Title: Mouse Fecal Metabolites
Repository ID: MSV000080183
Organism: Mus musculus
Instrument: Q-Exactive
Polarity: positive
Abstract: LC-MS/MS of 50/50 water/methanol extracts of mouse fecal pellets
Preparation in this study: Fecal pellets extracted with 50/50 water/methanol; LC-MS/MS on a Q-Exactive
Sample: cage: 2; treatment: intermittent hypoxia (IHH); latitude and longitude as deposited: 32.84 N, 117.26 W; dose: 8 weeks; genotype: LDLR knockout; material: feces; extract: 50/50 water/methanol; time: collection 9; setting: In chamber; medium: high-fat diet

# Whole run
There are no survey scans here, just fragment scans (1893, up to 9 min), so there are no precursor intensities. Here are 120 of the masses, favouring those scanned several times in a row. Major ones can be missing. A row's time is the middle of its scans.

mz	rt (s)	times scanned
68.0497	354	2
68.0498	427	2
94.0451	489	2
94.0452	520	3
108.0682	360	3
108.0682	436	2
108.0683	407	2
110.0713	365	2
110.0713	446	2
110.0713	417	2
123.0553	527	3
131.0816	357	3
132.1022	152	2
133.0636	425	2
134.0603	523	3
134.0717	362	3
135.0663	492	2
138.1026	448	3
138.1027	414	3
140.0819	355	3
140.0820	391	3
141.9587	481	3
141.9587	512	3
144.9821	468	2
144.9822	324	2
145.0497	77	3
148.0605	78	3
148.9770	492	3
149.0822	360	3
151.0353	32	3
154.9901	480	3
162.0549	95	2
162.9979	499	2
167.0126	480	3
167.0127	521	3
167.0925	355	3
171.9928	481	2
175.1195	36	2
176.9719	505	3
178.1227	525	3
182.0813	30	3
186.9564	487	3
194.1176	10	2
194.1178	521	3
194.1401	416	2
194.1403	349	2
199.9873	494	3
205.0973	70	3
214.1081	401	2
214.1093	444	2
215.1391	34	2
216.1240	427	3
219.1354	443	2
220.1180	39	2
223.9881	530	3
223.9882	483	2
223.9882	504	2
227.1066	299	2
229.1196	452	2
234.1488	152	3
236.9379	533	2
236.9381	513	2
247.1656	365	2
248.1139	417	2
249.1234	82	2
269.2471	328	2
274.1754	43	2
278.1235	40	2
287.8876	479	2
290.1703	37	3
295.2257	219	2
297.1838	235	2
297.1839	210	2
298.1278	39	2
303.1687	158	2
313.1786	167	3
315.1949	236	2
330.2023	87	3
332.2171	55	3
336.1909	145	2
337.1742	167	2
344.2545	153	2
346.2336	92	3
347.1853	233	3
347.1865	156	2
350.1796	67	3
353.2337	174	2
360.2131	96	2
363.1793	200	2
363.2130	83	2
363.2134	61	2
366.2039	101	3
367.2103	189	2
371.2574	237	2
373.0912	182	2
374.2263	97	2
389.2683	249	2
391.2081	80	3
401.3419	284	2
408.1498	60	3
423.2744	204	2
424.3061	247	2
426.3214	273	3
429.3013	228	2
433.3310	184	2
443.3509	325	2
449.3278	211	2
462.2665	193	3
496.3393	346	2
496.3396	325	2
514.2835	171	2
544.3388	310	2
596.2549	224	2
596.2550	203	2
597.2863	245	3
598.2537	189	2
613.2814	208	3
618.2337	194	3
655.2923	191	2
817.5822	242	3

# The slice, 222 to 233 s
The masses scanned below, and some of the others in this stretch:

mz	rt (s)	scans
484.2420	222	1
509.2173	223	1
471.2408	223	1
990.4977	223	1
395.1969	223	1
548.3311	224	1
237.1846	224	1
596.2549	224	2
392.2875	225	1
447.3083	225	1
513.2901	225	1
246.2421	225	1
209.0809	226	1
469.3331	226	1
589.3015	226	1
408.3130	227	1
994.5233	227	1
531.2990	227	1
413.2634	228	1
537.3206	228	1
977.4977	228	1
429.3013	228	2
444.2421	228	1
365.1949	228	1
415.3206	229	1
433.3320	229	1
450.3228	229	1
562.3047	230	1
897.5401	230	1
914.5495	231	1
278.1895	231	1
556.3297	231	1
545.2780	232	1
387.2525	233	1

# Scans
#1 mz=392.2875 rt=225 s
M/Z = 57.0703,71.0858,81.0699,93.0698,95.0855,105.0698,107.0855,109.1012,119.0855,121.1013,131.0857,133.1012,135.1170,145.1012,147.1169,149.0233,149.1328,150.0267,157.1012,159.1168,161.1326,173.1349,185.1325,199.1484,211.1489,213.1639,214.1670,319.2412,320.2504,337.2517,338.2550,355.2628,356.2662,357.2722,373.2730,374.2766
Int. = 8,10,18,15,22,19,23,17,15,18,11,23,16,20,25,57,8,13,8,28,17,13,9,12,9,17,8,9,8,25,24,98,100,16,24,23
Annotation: The ion is C24H39O4+. (p = 0.97) Likely class: Steroids and steroid derivatives. The selected precursor is its M+1 isotope peak.

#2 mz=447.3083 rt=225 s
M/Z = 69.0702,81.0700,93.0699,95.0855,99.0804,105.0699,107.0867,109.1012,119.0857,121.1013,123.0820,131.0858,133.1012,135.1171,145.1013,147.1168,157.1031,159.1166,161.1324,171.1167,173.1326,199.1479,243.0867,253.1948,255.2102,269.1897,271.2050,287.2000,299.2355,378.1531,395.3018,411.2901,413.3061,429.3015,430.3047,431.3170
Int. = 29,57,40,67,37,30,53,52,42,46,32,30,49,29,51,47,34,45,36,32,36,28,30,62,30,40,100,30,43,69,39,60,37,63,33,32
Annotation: Fragments with one fitting formula: 173.1326 C13H17+, 171.1167 C13H15+, 161.1324 C12H17+, 159.1166 C12H15+, 147.1168 C11H15+, 145.1013 C11H13+, 135.1171 C10H15+, 133.1012 C10H13+, 131.0858 C10H11+, 121.1013 C9H13+, 119.0857 C9H11+, 109.1012 C8H13+, 105.0699 C8H9+, 95.0855 C7H11+, 93.0699 C7H9+, 81.0700 C6H9+, 69.0702 C5H9+.

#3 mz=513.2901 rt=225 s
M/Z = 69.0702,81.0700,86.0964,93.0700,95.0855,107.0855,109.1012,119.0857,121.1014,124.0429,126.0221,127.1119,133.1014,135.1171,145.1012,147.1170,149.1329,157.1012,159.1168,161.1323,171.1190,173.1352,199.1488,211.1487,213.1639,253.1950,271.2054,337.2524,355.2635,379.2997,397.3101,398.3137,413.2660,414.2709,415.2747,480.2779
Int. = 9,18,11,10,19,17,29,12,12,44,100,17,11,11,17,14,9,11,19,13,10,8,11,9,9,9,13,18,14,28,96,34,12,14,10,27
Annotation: Fragments with one fitting formula: 161.1323 C12H17+, 159.1168 C12H15+, 157.1012 C12H13+, 149.1329 C11H17+, 147.1170 C11H15+, 145.1012 C11H13+, 135.1171 C10H15+, 133.1014 C10H13+, 121.1014 C9H13+, 119.0857 C9H11+, 109.1012 C8H13+, 107.0855 C8H11+, 95.0855 C7H11+, 93.0700 C7H9+, 86.0964 C5H12N+, 81.0700 C6H9+, 69.0702 C5H9+.

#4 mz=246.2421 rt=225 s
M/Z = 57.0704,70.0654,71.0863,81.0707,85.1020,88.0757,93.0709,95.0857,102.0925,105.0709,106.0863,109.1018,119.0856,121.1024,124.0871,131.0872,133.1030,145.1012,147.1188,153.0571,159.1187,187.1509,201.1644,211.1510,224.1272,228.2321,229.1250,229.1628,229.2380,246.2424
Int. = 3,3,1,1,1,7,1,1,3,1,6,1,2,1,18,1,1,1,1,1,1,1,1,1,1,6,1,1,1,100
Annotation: The ion is C14H32NO2+. (p = 0.97).
Assigned peaks:
  57.0704 = C4H9+
  71.0863 = C5H11+
  81.0707 = C6H9+
  85.1020 = C6H13+
  93.0709 = C7H9+
  95.0857 = C7H11+
  228.2321 = C14H30NO+ loss of H2O
  246.2424 = C14H32NO2+ (precursor)

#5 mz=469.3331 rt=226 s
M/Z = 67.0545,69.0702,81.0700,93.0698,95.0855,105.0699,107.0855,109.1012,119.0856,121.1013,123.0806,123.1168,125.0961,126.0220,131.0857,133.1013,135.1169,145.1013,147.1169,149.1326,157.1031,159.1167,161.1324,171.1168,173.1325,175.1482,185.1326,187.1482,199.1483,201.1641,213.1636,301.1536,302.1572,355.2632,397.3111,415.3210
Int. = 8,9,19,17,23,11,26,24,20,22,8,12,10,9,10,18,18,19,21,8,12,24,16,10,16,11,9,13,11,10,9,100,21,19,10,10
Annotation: The ion is C30H45O4+. (p = 0.99).
Assigned peaks:
  67.0545 = C5H7+
  69.0702 = C5H9+
  81.0700 = C6H9+
  93.0698 = C7H9+
  95.0855 = C7H11+
  105.0699 = C8H9+
  107.0855 = C8H11+
  109.1012 = C8H13+
  119.0856 = C9H11+
  121.1013 = C9H13+
  123.0806 = C8H11O+
  123.1168 = C9H15+
  125.0961 = C8H13O+
  131.0857 = C10H11+
  133.1013 = C10H13+
  135.1169 = C10H15+
  145.1013 = C11H13+
  147.1169 = C11H15+
  149.1326 = C11H17+
  159.1167 = C12H15+
  161.1324 = C12H17+
  171.1168 = C13H15+
  173.1325 = C13H17+
  175.1482 = C13H19+
  185.1326 = C14H17+
  187.1482 = C14H19+
  199.1483 = C15H19+
  201.1641 = C15H21+
  213.1636 = C16H21+
  355.2632 = C24H35O2+
  397.3111 = C27H41O2+ loss of C3H4O2
  415.3210 = C27H43O3+ loss of C3H2O

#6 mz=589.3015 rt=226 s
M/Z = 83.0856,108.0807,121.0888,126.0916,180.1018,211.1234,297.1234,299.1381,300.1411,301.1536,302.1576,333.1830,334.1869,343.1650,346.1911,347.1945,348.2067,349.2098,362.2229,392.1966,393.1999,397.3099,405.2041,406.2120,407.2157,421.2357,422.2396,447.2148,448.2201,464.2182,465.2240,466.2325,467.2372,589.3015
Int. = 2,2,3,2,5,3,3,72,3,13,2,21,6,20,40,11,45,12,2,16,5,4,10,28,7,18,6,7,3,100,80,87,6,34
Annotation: C33H41N4O6+; most likely C33H40N4O6 as [M+H]+. No structure assigned. (p = 0.86). Likely class: Tetrapyrroles and derivatives.
Assigned peaks:
  180.1018 = C10H14NO2+
  299.1381 = C17H19N2O3+
  301.1536 = C17H21N2O3+
  343.1650 = C19H23N2O4+
  346.1911 = C22H24N3O+
  348.2067 = C22H26N3O+
  392.1966 = C23H26N3O3+
  406.2120 = C24H28N3O3+
  447.2148 = C28H31O5+
  464.2182 = C26H30N3O5+
  465.2240 = C28H33O6+
  466.2325 = C26H32N3O5+
  589.3015 = C33H41N4O6+ (precursor)
Structure candidates for C33H40N4O6 [M+H]+, most likely first:
  CC=C1C(=CC2=NC(=Cc3[nH]c(CC4NC(=O)C(CC)=C4C)c(C)c3CCC(=O)O)C(CCC(=O)O)=C2C)NC(=O)C1C (in silico) (13%)
  something else (87%)

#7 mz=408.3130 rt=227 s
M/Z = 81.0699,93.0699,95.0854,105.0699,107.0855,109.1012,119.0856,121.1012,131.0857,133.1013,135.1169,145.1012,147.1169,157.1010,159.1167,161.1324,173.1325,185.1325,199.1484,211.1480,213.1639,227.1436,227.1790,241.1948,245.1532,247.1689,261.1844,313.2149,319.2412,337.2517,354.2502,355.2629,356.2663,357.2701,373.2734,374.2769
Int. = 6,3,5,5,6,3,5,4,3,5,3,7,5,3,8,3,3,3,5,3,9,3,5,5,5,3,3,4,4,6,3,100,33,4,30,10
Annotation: [M+NH4]+ of C24H38O4; a weak lead is 7alpha-hydroxy-3-oxo-5beta-cholan-24-oate, CC(CCC(=O)O)C1CCC2C3C(O)CC4CC(=O)CCC4(C)C3CCC12C or something close to it. (p = 0.68).
Assigned peaks:
  81.0699 = C6H9+
  95.0854 = C7H11+
  105.0699 = C8H9+
  107.0855 = C8H11+
  119.0856 = C9H11+
  133.1013 = C10H13+
  145.1012 = C11H13+
  147.1169 = C11H15+
  159.1167 = C12H15+
  199.1484 = C15H19+
  213.1639 = C16H21+
  313.2149 = C21H29O2+
  319.2412 = C24H31+
  337.2517 = C24H33O+
  355.2629 = C24H35O2+ loss of 2 H2O + NH3
  373.2734 = C24H37O3+ loss of H2O + NH3

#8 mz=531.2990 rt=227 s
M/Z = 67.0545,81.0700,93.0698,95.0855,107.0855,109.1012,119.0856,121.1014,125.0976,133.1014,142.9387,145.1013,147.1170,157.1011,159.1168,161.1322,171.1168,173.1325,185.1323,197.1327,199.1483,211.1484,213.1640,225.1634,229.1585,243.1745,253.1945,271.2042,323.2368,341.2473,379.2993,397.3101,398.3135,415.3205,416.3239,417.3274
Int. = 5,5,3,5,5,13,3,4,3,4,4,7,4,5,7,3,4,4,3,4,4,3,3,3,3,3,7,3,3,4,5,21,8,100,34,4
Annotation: C27H47O8S+; most likely C27H46O8S as [M+H]+. No structure assigned.

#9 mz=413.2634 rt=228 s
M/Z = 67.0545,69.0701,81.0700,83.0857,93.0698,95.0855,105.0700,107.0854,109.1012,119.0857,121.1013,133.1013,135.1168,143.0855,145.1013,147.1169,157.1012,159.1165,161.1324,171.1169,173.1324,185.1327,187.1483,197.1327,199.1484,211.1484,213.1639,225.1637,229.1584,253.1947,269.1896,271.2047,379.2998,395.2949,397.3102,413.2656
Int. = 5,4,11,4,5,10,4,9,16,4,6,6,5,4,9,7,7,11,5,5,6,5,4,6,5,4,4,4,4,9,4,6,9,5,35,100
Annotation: C24H38NaO4+; most likely C24H38O4 as [M+Na]+. No structure assigned. (p = 0.85). Likely class: Steroids and steroid derivatives.
Assigned peaks:
  67.0545 = C5H7+
  69.0701 = C5H9+
  81.0700 = C6H9+
  83.0857 = C6H11+
  93.0698 = C7H9+
  95.0855 = C7H11+
  105.0700 = C8H9+
  107.0854 = C8H11+
  109.1012 = C8H13+
  119.0857 = C9H11+
  121.1013 = C9H13+
  133.1013 = C10H13+
  135.1168 = C10H15+
  143.0855 = C11H11+
  145.1013 = C11H13+
  147.1169 = C11H15+
  157.1012 = C12H13+
  159.1165 = C12H15+
  161.1324 = C12H17+
  171.1169 = C13H15+
  173.1324 = C13H17+
  185.1327 = C14H17+
  187.1483 = C14H19+
  197.1327 = C15H17+
  199.1484 = C15H19+
  211.1484 = C16H19+
  213.1639 = C16H21+
  225.1637 = C17H21+
  229.1584 = C16H21O+
  253.1947 = C19H25+
  269.1896 = C19H25O+
  413.2656 = C24H38NaO4+ (precursor)
Structure candidates for C24H38O4 [M+Na]+, most likely first:
  Apocholic acid, CC(CCC(=O)O)C1CCC2=C3CCC4CC(O)CCC4(C)C3CC(O)C21C (18%)
  CC(CCC(=O)O)C1CCC2C3CC(=O)C4CC(O)CCC4(C)C3CCC12C (10%)
  3a,7k-chenodeoxy-cholic-acid, CC(CCC(=O)O)C1CCC2C3C(=O)CC4CC(O)CCC4(C)C3CCC12C (8%)
  3beta-Hydroxy-11-oxo-5beta-cholan-24-oic Acid, CC(CCC(=O)O)C1CCC2C3CCC4CC(O)CCC4(C)C3C(=O)CC12C (3%)
  something else (61%)

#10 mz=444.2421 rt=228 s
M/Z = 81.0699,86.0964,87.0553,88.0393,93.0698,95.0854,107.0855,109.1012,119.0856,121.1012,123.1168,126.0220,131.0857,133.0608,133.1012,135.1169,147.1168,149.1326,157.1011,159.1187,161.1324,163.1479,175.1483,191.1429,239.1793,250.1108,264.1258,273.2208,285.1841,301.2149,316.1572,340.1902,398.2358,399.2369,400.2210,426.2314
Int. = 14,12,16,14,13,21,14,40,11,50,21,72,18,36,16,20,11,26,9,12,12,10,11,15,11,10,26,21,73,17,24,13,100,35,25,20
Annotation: C22H38NO6S+; most likely C22H37NO6S as [M+H]+. No structure assigned. (p = 0.85).
Assigned peaks:
  81.0699 = C6H9+
  86.0964 = C5H12N+
  88.0393 = C3H6NO2+
  93.0698 = C7H9+
  95.0854 = C7H11+
  107.0855 = C8H11+
  109.1012 = C8H13+
  119.0856 = C9H11+
  121.1012 = C9H13+
  123.1168 = C9H15+
  126.0220 = C2H8NO3S+
  131.0857 = C10H11+
  133.1012 = C10H13+
  135.1169 = C10H15+
  147.1168 = C11H15+
  149.1326 = C11H17+
  157.1011 = C12H13+
  161.1324 = C12H17+
  163.1479 = C12H19+
  175.1483 = C13H19+
  191.1429 = C13H19O+
  239.1793 = C18H23+
  250.1108 = C10H20NO4S+
  264.1258 = C11H22NO4S+
  273.2208 = C19H29O+
  285.1841 = C19H25O2+
  301.2149 = C20H29O2+
  316.1572 = C15H26NO4S+
  340.1902 = C21H26NO3+
  398.2358 = C21H36NO4S+ loss of CH2O2
  426.2314 = C22H36NO5S+ loss of H2O

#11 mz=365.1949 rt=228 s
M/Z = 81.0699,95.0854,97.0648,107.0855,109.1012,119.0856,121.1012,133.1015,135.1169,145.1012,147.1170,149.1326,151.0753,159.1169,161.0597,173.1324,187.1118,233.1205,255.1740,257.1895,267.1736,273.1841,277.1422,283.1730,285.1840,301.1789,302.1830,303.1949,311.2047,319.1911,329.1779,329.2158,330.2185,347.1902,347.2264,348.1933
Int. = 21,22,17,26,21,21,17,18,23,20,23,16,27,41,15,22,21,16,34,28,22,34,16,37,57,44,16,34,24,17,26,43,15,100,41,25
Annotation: C20H29O6+; most likely C20H28O6 as [M+H]+. No structure assigned. (p = 0.81).
Assigned peaks:
  81.0699 = C6H9+
  95.0854 = C7H11+
  97.0648 = C6H9O+
  107.0855 = C8H11+
  109.1012 = C8H13+
  119.0856 = C9H11+
  121.1012 = C9H13+
  133.1015 = C10H13+
  135.1169 = C10H15+
  145.1012 = C11H13+
  147.1170 = C11H15+
  149.1326 = C11H17+
  151.0753 = C9H11O2+
  159.1169 = C12H15+
  161.0597 = C10H9O2+
  173.1324 = C13H17+
  187.1118 = C13H15O+
  255.1740 = C18H23O+
  257.1895 = C18H25O+
  267.1736 = C19H23O+
  273.1841 = C18H25O2+ loss of C2H4O4
  277.1422 = C16H21O4+ loss of C4H8O2
  285.1840 = C19H25O2+ loss of CH4O4
  301.1789 = C19H25O3+ loss of CH2O2 + H2O
  303.1949 = C19H27O3+ loss of CH2O3
  319.1911 = C19H27O4+ loss of CH2O2

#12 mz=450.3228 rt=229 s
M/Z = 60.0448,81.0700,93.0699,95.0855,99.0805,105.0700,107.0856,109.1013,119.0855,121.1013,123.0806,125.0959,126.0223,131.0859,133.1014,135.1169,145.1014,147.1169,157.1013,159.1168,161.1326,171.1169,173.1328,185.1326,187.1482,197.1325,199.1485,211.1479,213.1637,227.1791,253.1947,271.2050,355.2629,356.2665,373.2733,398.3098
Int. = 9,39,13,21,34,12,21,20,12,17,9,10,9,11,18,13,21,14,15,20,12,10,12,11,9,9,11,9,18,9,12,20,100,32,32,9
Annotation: Best ion formula, uncertain: C26H44NO5+. (p = 0.50).
Assigned peaks:
  81.0700 = C6H9+
  93.0699 = C7H9+
  95.0855 = C7H11+
  99.0805 = C6H11O+
  105.0700 = C8H9+
  107.0856 = C8H11+
  109.1013 = C8H13+
  119.0855 = C9H11+
  121.1013 = C9H13+
  123.0806 = C8H11O+
  125.0959 = C8H13O+
  131.0859 = C10H11+
  133.1014 = C10H13+
  135.1169 = C10H15+
  145.1014 = C11H13+
  147.1169 = C11H15+
  157.1013 = C12H13+
  159.1168 = C12H15+
  161.1326 = C12H17+
  171.1169 = C13H15+
  173.1328 = C13H17+
  185.1326 = C14H17+
  187.1482 = C14H19+
  197.1325 = C15H17+
  199.1485 = C15H19+
  211.1479 = C16H19+
  213.1637 = C16H21+
  227.1791 = C17H23+
  271.2050 = C19H27O+
  355.2629 = C24H35O2+
  373.2733 = C24H37O3+ loss of C2H7NO2

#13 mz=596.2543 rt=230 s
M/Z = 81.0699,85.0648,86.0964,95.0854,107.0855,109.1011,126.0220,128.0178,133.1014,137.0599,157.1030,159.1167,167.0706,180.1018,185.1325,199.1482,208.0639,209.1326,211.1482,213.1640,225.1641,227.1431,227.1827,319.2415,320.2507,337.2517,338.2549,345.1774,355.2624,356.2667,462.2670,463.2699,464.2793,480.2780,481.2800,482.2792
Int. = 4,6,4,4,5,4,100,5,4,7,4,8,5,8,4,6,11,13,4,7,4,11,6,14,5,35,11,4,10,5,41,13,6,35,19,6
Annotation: [M+H]+ of C26H45NO10S2; a weak lead is 3-Sulfocholyltaurine, CC(CCC(=O)NCCS(=O)(=O)O)C1CCC2C3C(O)CC4CC(OS(=O)(=O)O)CCC4(C)C3CC(O)C12C or something close to it. (p = 0.51). Likely class: Steroids and steroid derivatives.
Assigned peaks:
  85.0648 = C5H9O+
  86.0964 = C5H12N+
  95.0854 = C7H11+
  107.0855 = C8H11+
  126.0220 = C2H8NO3S+
  128.0178 = CH6NO6+
  133.1014 = C10H13+
  137.0599 = C8H9O2+
  159.1167 = C12H15+
  167.0706 = C9H11O3+
  180.1018 = C10H14NO2+
  185.1325 = C14H17+
  199.1482 = C15H19+
  208.0639 = C7H14NO4S+
  209.1326 = C16H17+
  211.1482 = C16H19+
  213.1640 = C16H21+
  225.1641 = C17H21+
  227.1431 = C16H19O+
  227.1827 = C14H27S+
  319.2415 = C24H31+
  337.2517 = C24H33O+
  345.1774 = C13H29O10+
  355.2624 = C24H35O2+
  462.2670 = C22H40NO9+
  482.2792 = C22H44NO8S+
Structure candidates for C26H45NO10S2 [M+H]+, most likely first:
  3-Sulfocholyltaurine, CC(CCC(=O)NCCS(=O)(=O)O)C1CCC2C3C(O)CC4CC(OS(=O)(=O)O)CCC4(C)C3CC(O)C12C (13%)
  CC(CCC(=O)NCCS(=O)(=O)O)C1CCC2C3C(OS(=O)(=O)O)CC4CC(O)CCC4(C)C3CC(O)C12C (6%)
  CC(CCC(=O)NCCS(=O)(=O)O)C1CCC2C3C(OS(=O)(=O)O)C(O)C4CC(O)CCC4(C)C3CCC12C (3%)
  something else (78%)

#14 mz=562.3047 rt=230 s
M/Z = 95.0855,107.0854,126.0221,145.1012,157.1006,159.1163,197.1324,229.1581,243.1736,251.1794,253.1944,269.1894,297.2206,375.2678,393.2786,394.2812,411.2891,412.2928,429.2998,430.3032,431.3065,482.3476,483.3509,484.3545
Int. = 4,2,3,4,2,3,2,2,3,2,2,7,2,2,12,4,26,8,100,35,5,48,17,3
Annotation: Best ion formula, uncertain: C27H48NO9S+.

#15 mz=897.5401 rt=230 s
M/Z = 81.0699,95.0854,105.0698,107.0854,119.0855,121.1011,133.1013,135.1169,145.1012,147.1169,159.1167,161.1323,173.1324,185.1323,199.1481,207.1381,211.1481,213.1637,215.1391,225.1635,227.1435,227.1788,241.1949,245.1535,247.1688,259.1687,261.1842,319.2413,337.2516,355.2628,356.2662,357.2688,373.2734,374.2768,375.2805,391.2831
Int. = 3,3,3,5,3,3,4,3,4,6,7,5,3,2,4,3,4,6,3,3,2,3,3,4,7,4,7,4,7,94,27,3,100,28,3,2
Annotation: Best ion formula, uncertain: C48H78N2NaO12+. Another ion of the same compound would help confirm this. (p = 0.58).
Assigned peaks:
  107.0854 = C8H11+
  133.1013 = C10H13+
  145.1012 = C11H13+
  147.1169 = C11H15+
  159.1167 = C12H15+
  161.1323 = C12H17+
  211.1481 = C16H19+
  213.1637 = C16H21+
  247.1688 = C16H23O2+
  259.1687 = C17H23O2+

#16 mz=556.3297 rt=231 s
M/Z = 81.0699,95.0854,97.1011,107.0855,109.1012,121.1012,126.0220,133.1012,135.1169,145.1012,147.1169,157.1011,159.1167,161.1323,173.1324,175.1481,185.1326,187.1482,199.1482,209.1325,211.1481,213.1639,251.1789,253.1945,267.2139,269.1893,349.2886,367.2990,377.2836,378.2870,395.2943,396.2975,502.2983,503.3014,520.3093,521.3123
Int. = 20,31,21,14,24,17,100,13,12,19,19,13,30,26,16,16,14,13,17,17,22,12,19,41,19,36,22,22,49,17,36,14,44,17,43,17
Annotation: C29H50NO7S+; most likely C29H49NO7S as [M+H]+. No structure assigned. (p = 0.85).
Assigned peaks:
  81.0699 = C6H9+
  95.0854 = C7H11+
  97.1011 = C7H13+
  107.0855 = C8H11+
  109.1012 = C8H13+
  121.1012 = C9H13+
  126.0220 = C2H8NO3S+
  133.1012 = C10H13+
  135.1169 = C10H15+
  145.1012 = C11H13+
  147.1169 = C11H15+
  157.1011 = C12H13+
  159.1167 = C12H15+
  161.1323 = C12H17+
  173.1324 = C13H17+
  175.1481 = C13H19+
  185.1326 = C14H17+
  187.1482 = C14H19+
  199.1482 = C15H19+
  209.1325 = C16H17+
  211.1481 = C16H19+
  213.1639 = C16H21+
  251.1789 = C19H23+
  253.1945 = C19H25+
  267.2139 = C17H31S+
  269.1893 = C19H25O+
  349.2886 = C26H37+
  367.2990 = C26H39O+
  377.2836 = C27H37O+
  395.2943 = C27H39O2+
  502.2983 = C29H44NO4S+ loss of 3 H2O
  520.3093 = C29H46NO5S+ loss of 2 H2O

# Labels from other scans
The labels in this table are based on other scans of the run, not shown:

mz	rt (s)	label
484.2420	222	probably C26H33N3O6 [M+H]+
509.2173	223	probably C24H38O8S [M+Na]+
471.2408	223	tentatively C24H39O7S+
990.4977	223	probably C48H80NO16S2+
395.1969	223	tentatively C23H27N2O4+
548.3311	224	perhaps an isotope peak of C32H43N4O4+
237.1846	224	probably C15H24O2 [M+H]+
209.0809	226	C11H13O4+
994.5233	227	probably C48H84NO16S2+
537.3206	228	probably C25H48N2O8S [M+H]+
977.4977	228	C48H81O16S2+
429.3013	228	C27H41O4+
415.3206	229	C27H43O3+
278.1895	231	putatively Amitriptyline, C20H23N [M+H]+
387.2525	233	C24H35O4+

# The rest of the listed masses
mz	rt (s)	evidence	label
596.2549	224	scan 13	tentatively 3-Sulfocholyltaurine or an isomer, C26H45NO10S2 [M+H]+
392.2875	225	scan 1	perhaps an isotope peak of C24H39O4+
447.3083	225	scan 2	unassigned
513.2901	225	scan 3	unassigned
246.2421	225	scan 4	C14H32NO2+
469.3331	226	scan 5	C30H45O4+
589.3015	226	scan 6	probably C33H40N4O6 [M+H]+
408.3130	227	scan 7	tentatively 7alpha-hydroxy-3-oxo-5beta-cholan-24-oate or an isomer, C24H38O4 [M+NH4]+
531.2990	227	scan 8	probably C27H46O8S [M+H]+
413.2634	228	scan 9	probably C24H38O4 [M+Na]+
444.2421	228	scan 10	probably C22H37NO6S [M+H]+
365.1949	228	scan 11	probably C20H28O6 [M+H]+
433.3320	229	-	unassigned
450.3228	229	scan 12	tentatively C26H44NO5+
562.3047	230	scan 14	tentatively C27H48NO9S+
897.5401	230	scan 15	tentatively C48H78N2NaO12+
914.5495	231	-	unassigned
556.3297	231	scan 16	probably C29H49NO7S [M+H]+
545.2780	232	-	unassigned